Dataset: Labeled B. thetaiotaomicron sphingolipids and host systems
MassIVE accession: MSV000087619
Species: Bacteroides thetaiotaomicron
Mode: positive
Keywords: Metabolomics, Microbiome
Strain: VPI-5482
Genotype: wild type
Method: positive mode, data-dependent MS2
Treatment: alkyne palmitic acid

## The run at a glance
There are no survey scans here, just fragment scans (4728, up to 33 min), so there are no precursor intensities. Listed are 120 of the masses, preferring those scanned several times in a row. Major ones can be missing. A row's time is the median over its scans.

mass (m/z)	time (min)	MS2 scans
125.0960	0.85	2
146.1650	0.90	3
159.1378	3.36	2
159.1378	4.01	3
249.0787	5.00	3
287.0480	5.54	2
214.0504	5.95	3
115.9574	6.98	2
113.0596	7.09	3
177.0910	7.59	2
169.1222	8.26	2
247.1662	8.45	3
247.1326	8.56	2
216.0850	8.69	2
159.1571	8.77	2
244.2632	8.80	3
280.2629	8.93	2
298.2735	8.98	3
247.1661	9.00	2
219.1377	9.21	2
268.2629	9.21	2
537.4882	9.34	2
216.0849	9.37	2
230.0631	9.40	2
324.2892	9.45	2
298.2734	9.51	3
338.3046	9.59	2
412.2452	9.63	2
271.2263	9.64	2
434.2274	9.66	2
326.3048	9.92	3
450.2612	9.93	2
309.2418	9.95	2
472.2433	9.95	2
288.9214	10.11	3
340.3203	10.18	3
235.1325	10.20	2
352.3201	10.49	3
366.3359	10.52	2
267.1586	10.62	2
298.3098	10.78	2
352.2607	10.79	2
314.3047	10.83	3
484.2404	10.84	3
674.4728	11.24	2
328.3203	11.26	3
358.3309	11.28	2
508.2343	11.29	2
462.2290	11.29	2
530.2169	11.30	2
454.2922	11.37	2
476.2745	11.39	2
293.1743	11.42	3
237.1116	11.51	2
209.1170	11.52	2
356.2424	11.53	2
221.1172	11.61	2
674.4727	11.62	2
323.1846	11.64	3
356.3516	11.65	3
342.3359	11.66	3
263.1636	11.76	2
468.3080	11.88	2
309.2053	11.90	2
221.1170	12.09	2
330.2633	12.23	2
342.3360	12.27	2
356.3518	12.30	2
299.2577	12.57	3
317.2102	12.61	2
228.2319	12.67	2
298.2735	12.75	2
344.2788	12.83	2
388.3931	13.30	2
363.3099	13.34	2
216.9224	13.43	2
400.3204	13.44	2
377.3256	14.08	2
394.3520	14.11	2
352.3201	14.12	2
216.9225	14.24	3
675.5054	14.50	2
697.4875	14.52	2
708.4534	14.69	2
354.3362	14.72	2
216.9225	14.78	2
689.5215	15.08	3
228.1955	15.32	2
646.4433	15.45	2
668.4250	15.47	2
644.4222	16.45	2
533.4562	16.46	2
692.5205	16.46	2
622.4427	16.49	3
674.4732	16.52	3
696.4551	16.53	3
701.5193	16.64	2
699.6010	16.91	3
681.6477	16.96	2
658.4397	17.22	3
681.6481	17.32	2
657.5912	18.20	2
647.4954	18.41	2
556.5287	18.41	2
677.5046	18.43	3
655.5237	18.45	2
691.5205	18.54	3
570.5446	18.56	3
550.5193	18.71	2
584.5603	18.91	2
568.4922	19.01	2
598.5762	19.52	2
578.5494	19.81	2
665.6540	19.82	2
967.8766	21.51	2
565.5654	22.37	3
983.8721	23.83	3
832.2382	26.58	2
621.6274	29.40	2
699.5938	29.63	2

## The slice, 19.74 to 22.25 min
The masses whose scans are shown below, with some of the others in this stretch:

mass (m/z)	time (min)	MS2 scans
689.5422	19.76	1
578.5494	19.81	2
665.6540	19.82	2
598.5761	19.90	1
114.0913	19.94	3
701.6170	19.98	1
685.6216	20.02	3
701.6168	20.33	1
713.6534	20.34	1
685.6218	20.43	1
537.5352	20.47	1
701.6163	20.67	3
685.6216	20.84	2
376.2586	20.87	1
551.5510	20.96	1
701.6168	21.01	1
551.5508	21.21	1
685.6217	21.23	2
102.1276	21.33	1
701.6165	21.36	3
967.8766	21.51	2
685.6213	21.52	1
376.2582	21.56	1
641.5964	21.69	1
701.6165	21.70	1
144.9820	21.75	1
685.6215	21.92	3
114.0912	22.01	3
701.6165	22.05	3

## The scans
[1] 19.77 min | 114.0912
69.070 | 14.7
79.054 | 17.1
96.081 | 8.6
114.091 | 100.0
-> Ion C6H12NO+, likely [M+H]+ of C6H11NO; structure open.
Assigned peaks:
114.091 precursor
96.081 C6H10N+ (H2O lost)
79.054 C6H7+ (H2O + NH3 lost)
69.070 C5H9+ (CH3NO lost)
Chance of each structure for C6H11NO [M+H]+:
35% Caprolactam, OC1=NCCCCC1
65% none of these

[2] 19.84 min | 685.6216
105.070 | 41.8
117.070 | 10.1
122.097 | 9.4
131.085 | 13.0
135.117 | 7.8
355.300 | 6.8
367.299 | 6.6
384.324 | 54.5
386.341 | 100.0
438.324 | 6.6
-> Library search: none. No confident formula. Fragments with one fitting formula: 135.117 C10H15+, 131.085 C10H11+, 122.097 C8H12N+, 117.070 C9H9+, 105.070 C8H9+.

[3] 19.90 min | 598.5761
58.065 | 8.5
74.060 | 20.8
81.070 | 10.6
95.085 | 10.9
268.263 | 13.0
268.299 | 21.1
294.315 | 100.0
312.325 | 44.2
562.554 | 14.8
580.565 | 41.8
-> Ion C37H76NO4+, likely [M+H]+ of C37H75NO4; structure open.
Assigned peaks:
580.565 C37H74NO3+ (H2O lost)
562.554 C37H72NO2+ (2 H2O lost)
312.325 C20H42NO+
294.315 C20H40N+
268.299 C18H38N+
268.263 C17H34NO+
95.085 C7H11+
81.070 C6H9+
74.060 C3H8NO+
58.065 C3H8N+

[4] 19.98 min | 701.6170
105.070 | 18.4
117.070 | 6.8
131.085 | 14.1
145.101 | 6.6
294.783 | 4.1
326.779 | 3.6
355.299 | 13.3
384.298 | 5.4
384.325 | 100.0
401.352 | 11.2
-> Tentative composition C44H81N2O4+.
Assigned peaks:
401.352 C26H45N2O+
384.325 C26H42NO+
355.299 C25H39O+
145.101 C11H13+
131.085 C10H11+
117.070 C9H9+
105.070 C8H9+
Chance of each structure for C44H80N2O4 [M+H]+:
52% CCCCCCC(O)CCCCCCCCCCC(=O)NCc1cccc(CNC(=O)CCCCCCCCCCC(O)CCCCCC)c1
48% none of these

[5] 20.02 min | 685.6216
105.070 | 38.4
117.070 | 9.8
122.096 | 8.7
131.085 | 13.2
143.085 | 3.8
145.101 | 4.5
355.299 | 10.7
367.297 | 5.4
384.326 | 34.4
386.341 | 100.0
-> Tentative composition C44H81N2O3+.
Assigned peaks:
386.341 C26H44NO+
384.326 C26H42NO+
355.299 C25H39O+
145.101 C11H13+
131.085 C10H11+
122.096 C8H12N+
117.070 C9H9+
105.070 C8H9+
Chance of each structure for C44H80N2O3 [M+H]+:
15% CCCCCCCCCCCCCCCCCC(=O)NCc1cccc(CNC(=O)CCCCCCCCCCC(O)CCCCCC)c1
4% CCCCCCCCCCCCCCCCCC(=O)NCc1ccc(CNC(=O)CCCCCCCCCCC(O)CCCCCC)cc1 (in silico)
81% none of these

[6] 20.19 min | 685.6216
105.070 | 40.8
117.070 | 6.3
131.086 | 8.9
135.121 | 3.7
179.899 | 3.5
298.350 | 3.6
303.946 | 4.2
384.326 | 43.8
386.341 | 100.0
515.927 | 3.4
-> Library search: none. Ranked ion formulas (unconfirmed): C44H81N2O3+ 0.34. Fragments with one fitting formula: 131.086 C10H11+, 117.070 C9H9+, 105.070 C8H9+.

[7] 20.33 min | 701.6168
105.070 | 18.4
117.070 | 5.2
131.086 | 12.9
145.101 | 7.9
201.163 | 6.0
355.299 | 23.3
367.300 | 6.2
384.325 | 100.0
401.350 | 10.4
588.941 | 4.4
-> Tentative composition C44H81N2O4+. Class: Fatty Acyls.
Assigned peaks:
384.325 C26H42NO+
367.300 C26H39O+
355.299 C25H39O+
201.163 C15H21+
145.101 C11H13+
131.086 C10H11+
117.070 C9H9+
105.070 C8H9+
Chance of each structure for C44H80N2O4 [M+H]+:
53% CCCCCCC(O)CCCCCCCCCCC(=O)NCc1cccc(CNC(=O)CCCCCCCCCCC(O)CCCCCC)c1
47% none of these

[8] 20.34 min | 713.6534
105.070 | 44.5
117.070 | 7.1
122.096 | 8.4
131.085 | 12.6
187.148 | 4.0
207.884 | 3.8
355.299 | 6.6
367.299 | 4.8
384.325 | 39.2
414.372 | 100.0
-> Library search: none. Ranked ion formulas (unconfirmed): C46H85N2O3+ 0.28. Fragments with one fitting formula: 131.085 C10H11+, 122.096 C8H12N+, 117.070 C9H9+, 105.070 C8H9+.

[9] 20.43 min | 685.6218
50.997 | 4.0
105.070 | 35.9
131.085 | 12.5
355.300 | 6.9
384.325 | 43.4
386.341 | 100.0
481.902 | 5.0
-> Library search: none. Ranked ion formulas (unconfirmed): C44H81N2O3+ 0.40. Fragments with one fitting formula: 131.085 C10H11+, 105.070 C8H9+.

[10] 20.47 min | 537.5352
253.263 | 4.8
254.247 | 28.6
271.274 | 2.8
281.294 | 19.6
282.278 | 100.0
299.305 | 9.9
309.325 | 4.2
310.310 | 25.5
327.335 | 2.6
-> Tentatively N-[2-(hexadecanoylamino)ethyl]hexadecanamide, CCCCCCCCCCCCCCCC(=O)NCCNC(=O)CCCCCCCCCCCCCCC or a related isomer (C34H68N2O2, [M+H]+). Class: Fatty Acyls.
Assigned peaks:
310.310 C20H40NO+
299.305 C18H39N2O+
282.278 C18H36NO+
281.294 C18H37N2+
254.247 C16H32NO+
253.263 C16H33N2+

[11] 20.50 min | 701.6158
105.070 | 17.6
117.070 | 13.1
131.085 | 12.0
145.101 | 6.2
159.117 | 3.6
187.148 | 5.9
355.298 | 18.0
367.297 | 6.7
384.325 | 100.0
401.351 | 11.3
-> Tentative composition C44H81N2O4+.
Assigned peaks:
401.351 C26H45N2O+
384.325 C26H42NO+
355.298 C25H39O+
187.148 C14H19+
145.101 C11H13+
131.085 C10H11+
117.070 C9H9+
105.070 C8H9+
Chance of each structure for C44H80N2O4 [M+H]+:
52% CCCCCCC(O)CCCCCCCCCCC(=O)NCc1cccc(CNC(=O)CCCCCCCCCCC(O)CCCCCC)c1
48% none of these

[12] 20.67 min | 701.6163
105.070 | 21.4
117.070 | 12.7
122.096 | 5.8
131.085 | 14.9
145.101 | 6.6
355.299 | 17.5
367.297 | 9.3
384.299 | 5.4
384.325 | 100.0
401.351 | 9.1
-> Tentative composition C44H81N2O4+.
Assigned peaks:
401.351 C26H45N2O+
384.325 C26H42NO+
355.299 C25H39O+
145.101 C11H13+
131.085 C10H11+
122.096 C8H12N+
117.070 C9H9+
105.070 C8H9+
Chance of each structure for C44H80N2O4 [M+H]+:
53% CCCCCCC(O)CCCCCCCCCCC(=O)NCc1cccc(CNC(=O)CCCCCCCCCCC(O)CCCCCC)c1
47% none of these

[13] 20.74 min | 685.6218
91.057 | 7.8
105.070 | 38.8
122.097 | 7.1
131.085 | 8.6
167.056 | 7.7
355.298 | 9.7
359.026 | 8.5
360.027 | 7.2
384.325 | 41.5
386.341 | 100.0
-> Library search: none. Ranked ion formulas (unconfirmed): C44H81N2O3+ 0.14. Fragments with one fitting formula: 131.085 C10H11+, 122.097 C8H12N+, 105.070 C8H9+.

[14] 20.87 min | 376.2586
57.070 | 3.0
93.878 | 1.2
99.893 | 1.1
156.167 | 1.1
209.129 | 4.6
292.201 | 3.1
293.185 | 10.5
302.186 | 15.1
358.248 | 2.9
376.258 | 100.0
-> [M+H]+ of C21H33N3O3, probably CC(C)(C)C(=O)Nc1cc(NC(=O)C(C)(C)C)cc(NC(=O)C(C)(C)C)c1.
Assigned peaks:
376.258 precursor
358.248 C21H32N3O2+ (H2O lost)
302.186 C17H24N3O2+ (C4H10O lost)
293.185 C16H25N2O3+ (C5H9N lost)
292.201 C16H26N3O2+ (*Nc1cc(NC(=O)C(C)(C)C)cc(NC(=O)C(C)(C)C)c1)
209.129 C11H17N2O2+
57.070 C4H9+ (*C(C)(C)C)
Chance of each structure for C21H33N3O3 [M+H]+:
75% CC(C)(C)C(=O)Nc1cc(NC(=O)C(C)(C)C)cc(NC(=O)C(C)(C)C)c1
25% none of these

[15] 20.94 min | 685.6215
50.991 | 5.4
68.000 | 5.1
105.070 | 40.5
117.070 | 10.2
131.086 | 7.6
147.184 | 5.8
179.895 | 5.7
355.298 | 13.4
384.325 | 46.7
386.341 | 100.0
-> Tentative composition C44H81N2O3+.
Assigned peaks:
386.341 C26H44NO+
384.325 C26H42NO+
355.298 C25H39O+
131.086 C10H11+
117.070 C9H9+
105.070 C8H9+
Chance of each structure for C44H80N2O3 [M+H]+:
15% CCCCCCCCCCCCCCCCCC(=O)NCc1cccc(CNC(=O)CCCCCCCCCCC(O)CCCCCC)c1
4% CCCCCCCCCCCCCCCCCC(=O)NCc1ccc(CNC(=O)CCCCCCCCCCC(O)CCCCCC)cc1 (in silico)
81% none of these

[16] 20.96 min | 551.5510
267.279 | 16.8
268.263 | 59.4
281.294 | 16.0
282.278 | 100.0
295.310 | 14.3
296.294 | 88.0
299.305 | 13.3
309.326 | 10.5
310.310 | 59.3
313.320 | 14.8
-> Tentatively N-[2-(hexadecanoylamino)ethyl]heptadecanamide, CCCCCCCCCCCCCCCCC(=O)NCCNC(=O)CCCCCCCCCCCCCCC or a related isomer (C35H70N2O2, [M+H]+). Class: Fatty Acyls.
Assigned peaks:
313.320 C19H41N2O+
310.310 C20H40NO+
309.326 C20H41N2+
299.305 C18H39N2O+
296.294 C19H38NO+
295.310 C19H39N2+
282.278 C18H36NO+
281.294 C18H37N2+
268.263 C17H34NO+
267.279 C17H35N2+

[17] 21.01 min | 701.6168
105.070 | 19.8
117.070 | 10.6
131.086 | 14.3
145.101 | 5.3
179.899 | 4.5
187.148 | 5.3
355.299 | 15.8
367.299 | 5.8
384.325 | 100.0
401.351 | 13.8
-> Tentative composition C44H81N2O4+. Class: Fatty Acyls.
Assigned peaks:
401.351 C26H45N2O+
384.325 C26H42NO+
367.299 C26H39O+
355.299 C25H39O+
187.148 C14H19+
145.101 C11H13+
131.086 C10H11+
117.070 C9H9+
105.070 C8H9+
Chance of each structure for C44H80N2O4 [M+H]+:
53% CCCCCCC(O)CCCCCCCCCCC(=O)NCc1cccc(CNC(=O)CCCCCCCCCCC(O)CCCCCC)c1
47% none of these

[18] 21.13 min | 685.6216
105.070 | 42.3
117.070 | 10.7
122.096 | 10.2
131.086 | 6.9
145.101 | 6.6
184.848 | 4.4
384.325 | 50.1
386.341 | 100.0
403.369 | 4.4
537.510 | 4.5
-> Tentative composition C44H81N2O3+.
Assigned peaks:
386.341 C26H44NO+
384.325 C26H42NO+
145.101 C11H13+
131.086 C10H11+
122.096 C8H12N+
117.070 C9H9+
105.070 C8H9+
Chance of each structure for C44H80N2O3 [M+H]+:
15% CCCCCCCCCCCCCCCCCC(=O)NCc1cccc(CNC(=O)CCCCCCCCCCC(O)CCCCCC)c1
4% CCCCCCCCCCCCCCCCCC(=O)NCc1ccc(CNC(=O)CCCCCCCCCCC(O)CCCCCC)cc1 (in silico)
81% none of these

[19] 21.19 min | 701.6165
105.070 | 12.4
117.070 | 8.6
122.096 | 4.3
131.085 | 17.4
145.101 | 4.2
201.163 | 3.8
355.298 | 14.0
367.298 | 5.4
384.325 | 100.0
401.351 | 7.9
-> Tentative composition C44H81N2O4+. Class: Fatty Acyls.
Assigned peaks:
384.325 C26H42NO+
355.298 C25H39O+
145.101 C11H13+
131.085 C10H11+
122.096 C8H12N+
117.070 C9H9+
105.070 C8H9+
Chance of each structure for C44H80N2O4 [M+H]+:
53% CCCCCCC(O)CCCCCCCCCCC(=O)NCc1cccc(CNC(=O)CCCCCCCCCCC(O)CCCCCC)c1
47% none of these

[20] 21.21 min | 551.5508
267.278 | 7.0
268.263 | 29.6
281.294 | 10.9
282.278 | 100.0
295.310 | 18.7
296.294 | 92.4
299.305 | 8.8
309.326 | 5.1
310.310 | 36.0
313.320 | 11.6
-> Tentatively N-[2-(hexadecanoylamino)ethyl]heptadecanamide, CCCCCCCCCCCCCCCCC(=O)NCCNC(=O)CCCCCCCCCCCCCCC or a related isomer (C35H70N2O2, [M+H]+). Class: Fatty Acyls.
Assigned peaks:
310.310 C20H40NO+
309.326 C20H41N2+
299.305 C18H39N2O+
296.294 C19H38NO+
295.310 C19H39N2+
282.278 C18H36NO+
281.294 C18H37N2+
268.263 C17H34NO+

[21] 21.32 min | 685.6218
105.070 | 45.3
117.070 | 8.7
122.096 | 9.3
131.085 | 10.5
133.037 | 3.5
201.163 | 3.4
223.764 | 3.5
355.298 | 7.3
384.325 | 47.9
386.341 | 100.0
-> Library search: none. Ranked ion formulas (unconfirmed): C44H81N2O3+ 0.39. Fragments with one fitting formula: 131.085 C10H11+, 122.096 C8H12N+, 117.070 C9H9+, 105.070 C8H9+.

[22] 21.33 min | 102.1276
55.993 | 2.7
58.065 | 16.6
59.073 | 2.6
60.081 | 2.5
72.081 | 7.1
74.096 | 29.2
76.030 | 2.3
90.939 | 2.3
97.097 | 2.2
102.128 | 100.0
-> Ion C6H16N+, likely [M+H]+ of C6H15N; structure open. Class: Organonitrogen compounds.
Assigned peaks:
102.128 precursor
74.096 C4H12N+ (C2H4 lost)
72.081 C4H10N+ (C2H6 lost)
60.081 C3H10N+ (C3H6 lost)
58.065 C3H8N+ (C3H8 lost)
Chance of each structure for C6H15N [M+H]+:
44% Triethylamine, CCN(CC)CC
56% none of these

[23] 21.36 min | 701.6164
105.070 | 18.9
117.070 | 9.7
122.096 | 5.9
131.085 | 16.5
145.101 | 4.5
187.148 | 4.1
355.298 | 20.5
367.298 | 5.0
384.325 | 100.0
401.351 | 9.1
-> Tentative composition C44H81N2O4+. Class: Fatty Acyls.
Assigned peaks:
384.325 C26H42NO+
355.298 C25H39O+
187.148 C14H19+
145.101 C11H13+
131.085 C10H11+
122.096 C8H12N+
117.070 C9H9+
105.070 C8H9+
Chance of each structure for C44H80N2O4 [M+H]+:
53% CCCCCCC(O)CCCCCCCCCCC(=O)NCc1cccc(CNC(=O)CCCCCCCCCCC(O)CCCCCC)c1
47% none of these

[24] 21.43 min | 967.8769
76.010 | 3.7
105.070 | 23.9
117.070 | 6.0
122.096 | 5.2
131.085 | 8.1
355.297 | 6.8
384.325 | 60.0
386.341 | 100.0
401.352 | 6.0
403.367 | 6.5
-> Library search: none. No confident formula. Fragments with one fitting formula: 131.085 C10H11+, 122.096 C8H12N+, 117.070 C9H9+, 105.070 C8H9+.

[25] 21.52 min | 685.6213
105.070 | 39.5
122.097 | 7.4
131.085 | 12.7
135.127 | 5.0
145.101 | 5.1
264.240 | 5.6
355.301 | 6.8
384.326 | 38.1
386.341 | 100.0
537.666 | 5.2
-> Tentative composition C44H81N2O3+.
Assigned peaks:
386.341 C26H44NO+
384.326 C26H42NO+
145.101 C11H13+
131.085 C10H11+
122.097 C8H12N+
105.070 C8H9+
Chance of each structure for C44H80N2O3 [M+H]+:
15% CCCCCCCCCCCCCCCCCC(=O)NCc1cccc(CNC(=O)CCCCCCCCCCC(O)CCCCCC)c1
4% CCCCCCCCCCCCCCCCCC(=O)NCc1ccc(CNC(=O)CCCCCCCCCCC(O)CCCCCC)cc1 (in silico)
81% none of these

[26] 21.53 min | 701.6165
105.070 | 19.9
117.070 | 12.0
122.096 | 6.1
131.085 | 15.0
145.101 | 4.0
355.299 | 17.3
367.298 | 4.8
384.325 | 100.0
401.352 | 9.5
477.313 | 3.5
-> Tentative composition C44H81N2O4+.
Assigned peaks:
401.352 C26H45N2O+
384.325 C26H42NO+
355.299 C25H39O+
131.085 C10H11+
122.096 C8H12N+
117.070 C9H9+
105.070 C8H9+
Chance of each structure for C44H80N2O4 [M+H]+:
52% CCCCCCC(O)CCCCCCCCCCC(=O)NCc1cccc(CNC(=O)CCCCCCCCCCC(O)CCCCCC)c1
48% none of these

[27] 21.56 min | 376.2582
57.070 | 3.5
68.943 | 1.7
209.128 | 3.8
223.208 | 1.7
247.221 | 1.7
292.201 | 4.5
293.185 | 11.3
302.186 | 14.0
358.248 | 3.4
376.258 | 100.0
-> [M+H]+ of C21H33N3O3, probably CC(C)(C)C(=O)Nc1cc(NC(=O)C(C)(C)C)cc(NC(=O)C(C)(C)C)c1.
Assigned peaks:
376.258 precursor
358.248 C21H32N3O2+ (H2O lost)
302.186 C17H24N3O2+ (C4H10O lost)
293.185 C16H25N2O3+ (C5H9N lost)
292.201 C16H26N3O2+ (*Nc1cc(NC(=O)C(C)(C)C)cc(NC(=O)C(C)(C)C)c1)
209.128 C11H17N2O2+
57.070 C4H9+ (*C(C)(C)C)
Chance of each structure for C21H33N3O3 [M+H]+:
74% CC(C)(C)C(=O)Nc1cc(NC(=O)C(C)(C)C)cc(NC(=O)C(C)(C)C)c1
26% none of these

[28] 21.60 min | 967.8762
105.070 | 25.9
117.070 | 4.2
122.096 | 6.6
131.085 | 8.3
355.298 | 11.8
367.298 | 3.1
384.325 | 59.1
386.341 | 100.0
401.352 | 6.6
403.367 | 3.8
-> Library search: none. No confident formula. Fragments with one fitting formula: 131.085 C10H11+, 122.096 C8H12N+, 105.070 C8H9+.

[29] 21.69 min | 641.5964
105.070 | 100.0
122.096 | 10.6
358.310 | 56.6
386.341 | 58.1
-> Ion C42H77N2O2+, likely [M+H]+ of C42H76N2O2; structure open.
Assigned peaks:
386.341 C26H44NO+
358.310 C24H40NO+
122.096 C8H12N+
105.070 C8H9+
Chance of each structure for C42H76N2O2 [M+H]+:
21% CCCCCCCCCCCCCCCCCC(=O)NCc1cccc(CNC(=O)CCCCCCCCCCCCCCC)c1 (in silico)
79% none of these

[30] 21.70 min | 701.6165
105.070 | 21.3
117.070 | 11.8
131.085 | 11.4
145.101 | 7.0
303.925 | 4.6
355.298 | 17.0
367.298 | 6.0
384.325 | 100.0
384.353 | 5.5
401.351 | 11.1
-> Tentative composition C44H81N2O4+. Class: Fatty Acyls.
Assigned peaks:
401.351 C26H45N2O+
384.325 C26H42NO+
367.298 C26H39O+
355.298 C25H39O+
145.101 C11H13+
131.085 C10H11+
117.070 C9H9+
105.070 C8H9+
Chance of each structure for C44H80N2O4 [M+H]+:
53% CCCCCCC(O)CCCCCCCCCCC(=O)NCc1cccc(CNC(=O)CCCCCCCCCCC(O)CCCCCC)c1
47% none of these

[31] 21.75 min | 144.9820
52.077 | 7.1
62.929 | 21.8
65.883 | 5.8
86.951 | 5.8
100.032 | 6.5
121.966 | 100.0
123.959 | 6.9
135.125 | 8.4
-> Likely inorganic or metal-containing ion.

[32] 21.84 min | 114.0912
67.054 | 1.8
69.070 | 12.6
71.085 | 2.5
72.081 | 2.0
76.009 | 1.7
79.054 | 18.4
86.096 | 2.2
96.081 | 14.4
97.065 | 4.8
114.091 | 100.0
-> Likely Caprolactam, OC1=NCCCCC1 or a close isomer (C6H11NO, [M+H]+).
Assigned peaks:
114.091 precursor
97.065 C6H9O+ (NH3 lost)
96.081 C6H10N+ (H2O lost)
86.096 C5H12N+ (CO lost)
79.054 C6H7+ (H2O + NH3 lost)
72.081 C4H10N+ (C2H2O lost)
71.085 C5H11+ (HNCO lost)
69.070 C5H9+ (CH3NO lost)
67.054 C5H7+ (CH5NO lost)
Chance of each structure for C6H11NO [M+H]+:
35% Caprolactam, OC1=NCCCCC1
7% Cyclohexanone oxime, ON=C1CCCCC1
58% none of these

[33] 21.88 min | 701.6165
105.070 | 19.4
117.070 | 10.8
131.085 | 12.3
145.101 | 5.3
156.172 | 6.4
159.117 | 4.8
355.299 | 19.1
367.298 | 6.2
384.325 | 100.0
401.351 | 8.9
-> Tentative composition C44H81N2O4+.
Assigned peaks:
384.325 C26H42NO+
355.299 C25H39O+
159.117 C12H15+
145.101 C11H13+
131.085 C10H11+
117.070 C9H9+
105.070 C8H9+
Chance of each structure for C44H80N2O4 [M+H]+:
52% CCCCCCC(O)CCCCCCCCCCC(=O)NCc1cccc(CNC(=O)CCCCCCCCCCC(O)CCCCCC)c1
48% none of these

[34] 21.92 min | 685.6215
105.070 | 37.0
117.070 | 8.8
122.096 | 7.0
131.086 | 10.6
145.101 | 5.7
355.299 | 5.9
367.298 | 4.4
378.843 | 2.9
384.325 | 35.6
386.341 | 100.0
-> Tentative composition C44H81N2O3+.
Assigned peaks:
386.341 C26H44NO+
384.325 C26H42NO+
367.298 C26H39O+
355.299 C25H39O+
145.101 C11H13+
131.086 C10H11+
122.096 C8H12N+
117.070 C9H9+
105.070 C8H9+
Chance of each structure for C44H80N2O3 [M+H]+:
15% CCCCCCCCCCCCCCCCCC(=O)NCc1cccc(CNC(=O)CCCCCCCCCCC(O)CCCCCC)c1
4% CCCCCCCCCCCCCCCCCC(=O)NCc1ccc(CNC(=O)CCCCCCCCCCC(O)CCCCCC)cc1 (in silico)
81% none of these

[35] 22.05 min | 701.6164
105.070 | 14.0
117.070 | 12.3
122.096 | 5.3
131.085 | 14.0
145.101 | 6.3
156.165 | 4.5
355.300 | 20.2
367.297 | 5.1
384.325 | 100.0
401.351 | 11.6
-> Tentative composition C44H81N2O4+.
Assigned peaks:
384.325 C26H42NO+
355.300 C25H39O+
145.101 C11H13+
131.085 C10H11+
122.096 C8H12N+
117.070 C9H9+
105.070 C8H9+
Chance of each structure for C44H80N2O4 [M+H]+:
52% CCCCCCC(O)CCCCCCCCCCC(=O)NCc1cccc(CNC(=O)CCCCCCCCCCC(O)CCCCCC)c1
48% none of these

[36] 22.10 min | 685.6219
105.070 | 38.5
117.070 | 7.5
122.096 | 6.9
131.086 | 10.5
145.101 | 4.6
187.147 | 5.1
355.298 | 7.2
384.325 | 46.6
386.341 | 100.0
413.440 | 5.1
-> Ion C44H81N2O3+, likely [M+H]+ of C44H80N2O3; structure open. Class: Fatty Acyls.
Assigned peaks:
386.341 C26H44NO+
384.325 C26H42NO+
355.298 C25H39O+
187.147 C14H19+
145.101 C11H13+
131.086 C10H11+
122.096 C8H12N+
117.070 C9H9+
105.070 C8H9+

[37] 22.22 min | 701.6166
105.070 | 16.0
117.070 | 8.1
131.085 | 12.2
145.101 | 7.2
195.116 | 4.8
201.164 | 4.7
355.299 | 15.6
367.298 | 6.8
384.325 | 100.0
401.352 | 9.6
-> Tentative composition C44H81N2O4+.
Assigned peaks:
401.352 C26H45N2O+
384.325 C26H42NO+
355.299 C25H39O+
201.164 C15H21+
195.116 C15H15+
145.101 C11H13+
131.085 C10H11+
117.070 C9H9+
105.070 C8H9+
Chance of each structure for C44H80N2O4 [M+H]+:
53% CCCCCCC(O)CCCCCCCCCCC(=O)NCc1cccc(CNC(=O)CCCCCCCCCCC(O)CCCCCC)c1
47% none of these

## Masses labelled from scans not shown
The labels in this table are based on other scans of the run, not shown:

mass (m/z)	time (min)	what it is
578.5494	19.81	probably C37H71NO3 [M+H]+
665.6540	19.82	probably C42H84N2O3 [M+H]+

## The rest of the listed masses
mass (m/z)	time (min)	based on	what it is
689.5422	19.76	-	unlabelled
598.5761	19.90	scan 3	probably C37H75NO4 [M+H]+
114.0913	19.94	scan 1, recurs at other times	probably C6H11NO [M+H]+ (perhaps background, or a peak's tail)
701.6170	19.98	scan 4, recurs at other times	tentatively C44H81N2O4+ (perhaps background, or a peak's tail)
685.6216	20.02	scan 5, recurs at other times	tentatively C44H81N2O3+ (perhaps background, or a peak's tail)
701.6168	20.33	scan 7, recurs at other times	tentatively C44H81N2O4+ (perhaps background, or a peak's tail)
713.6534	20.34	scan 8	unlabelled
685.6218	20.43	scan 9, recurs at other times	unlabelled (perhaps background, or a peak's tail)
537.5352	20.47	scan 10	tentatively N-[2-(hexadecanoylamino)ethyl]hexadecanamide or an isomer, C34H68N2O2 [M+H]+, usually a lab contaminant
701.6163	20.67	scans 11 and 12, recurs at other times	tentatively C44H81N2O4+ (perhaps background, or a peak's tail)
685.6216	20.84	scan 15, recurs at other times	tentatively C44H81N2O3+ (perhaps background, or a peak's tail)
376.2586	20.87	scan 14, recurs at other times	likely CC(C)(C)C(=O)Nc1cc(NC(=O)C(C)(C)C)cc(NC(=O)C(C)(C)C)c1, C21H33N3O3 [M+H]+, usually a lab contaminant (perhaps background, or a peak's tail)
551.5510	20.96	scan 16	tentatively N-[2-(hexadecanoylamino)ethyl]heptadecanamide or an isomer, C35H70N2O2 [M+H]+, usually a lab contaminant
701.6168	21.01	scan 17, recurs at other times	tentatively C44H81N2O4+ (perhaps background, or a peak's tail)
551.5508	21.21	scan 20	tentatively N-[2-(hexadecanoylamino)ethyl]heptadecanamide or an isomer, C35H70N2O2 [M+H]+, usually a lab contaminant
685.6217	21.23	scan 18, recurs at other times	tentatively C44H81N2O3+ (perhaps background, or a peak's tail)
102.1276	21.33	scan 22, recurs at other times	probably C6H15N [M+H]+ (perhaps background, or a peak's tail)
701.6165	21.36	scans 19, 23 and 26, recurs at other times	tentatively C44H81N2O4+ (perhaps background, or a peak's tail)
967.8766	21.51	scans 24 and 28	unlabelled
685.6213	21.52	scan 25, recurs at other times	tentatively C44H81N2O3+ (perhaps background, or a peak's tail)
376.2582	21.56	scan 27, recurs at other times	likely CC(C)(C)C(=O)Nc1cc(NC(=O)C(C)(C)C)cc(NC(=O)C(C)(C)C)c1, C21H33N3O3 [M+H]+, usually a lab contaminant (perhaps background, or a peak's tail)
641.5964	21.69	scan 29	probably C42H76N2O2 [M+H]+
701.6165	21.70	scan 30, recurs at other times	tentatively C44H81N2O4+ (perhaps background, or a peak's tail)
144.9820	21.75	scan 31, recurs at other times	probably an inorganic or metal-containing ion (perhaps background, or a peak's tail)
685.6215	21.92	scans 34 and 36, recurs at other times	probably C44H80N2O3 [M+H]+ (perhaps background, or a peak's tail)
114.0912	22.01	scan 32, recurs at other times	likely Caprolactam or an isomer, C6H11NO [M+H]+, usually a lab contaminant (perhaps background, or a peak's tail)
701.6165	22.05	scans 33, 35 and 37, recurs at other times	tentatively C44H81N2O4+ (perhaps background, or a peak's tail)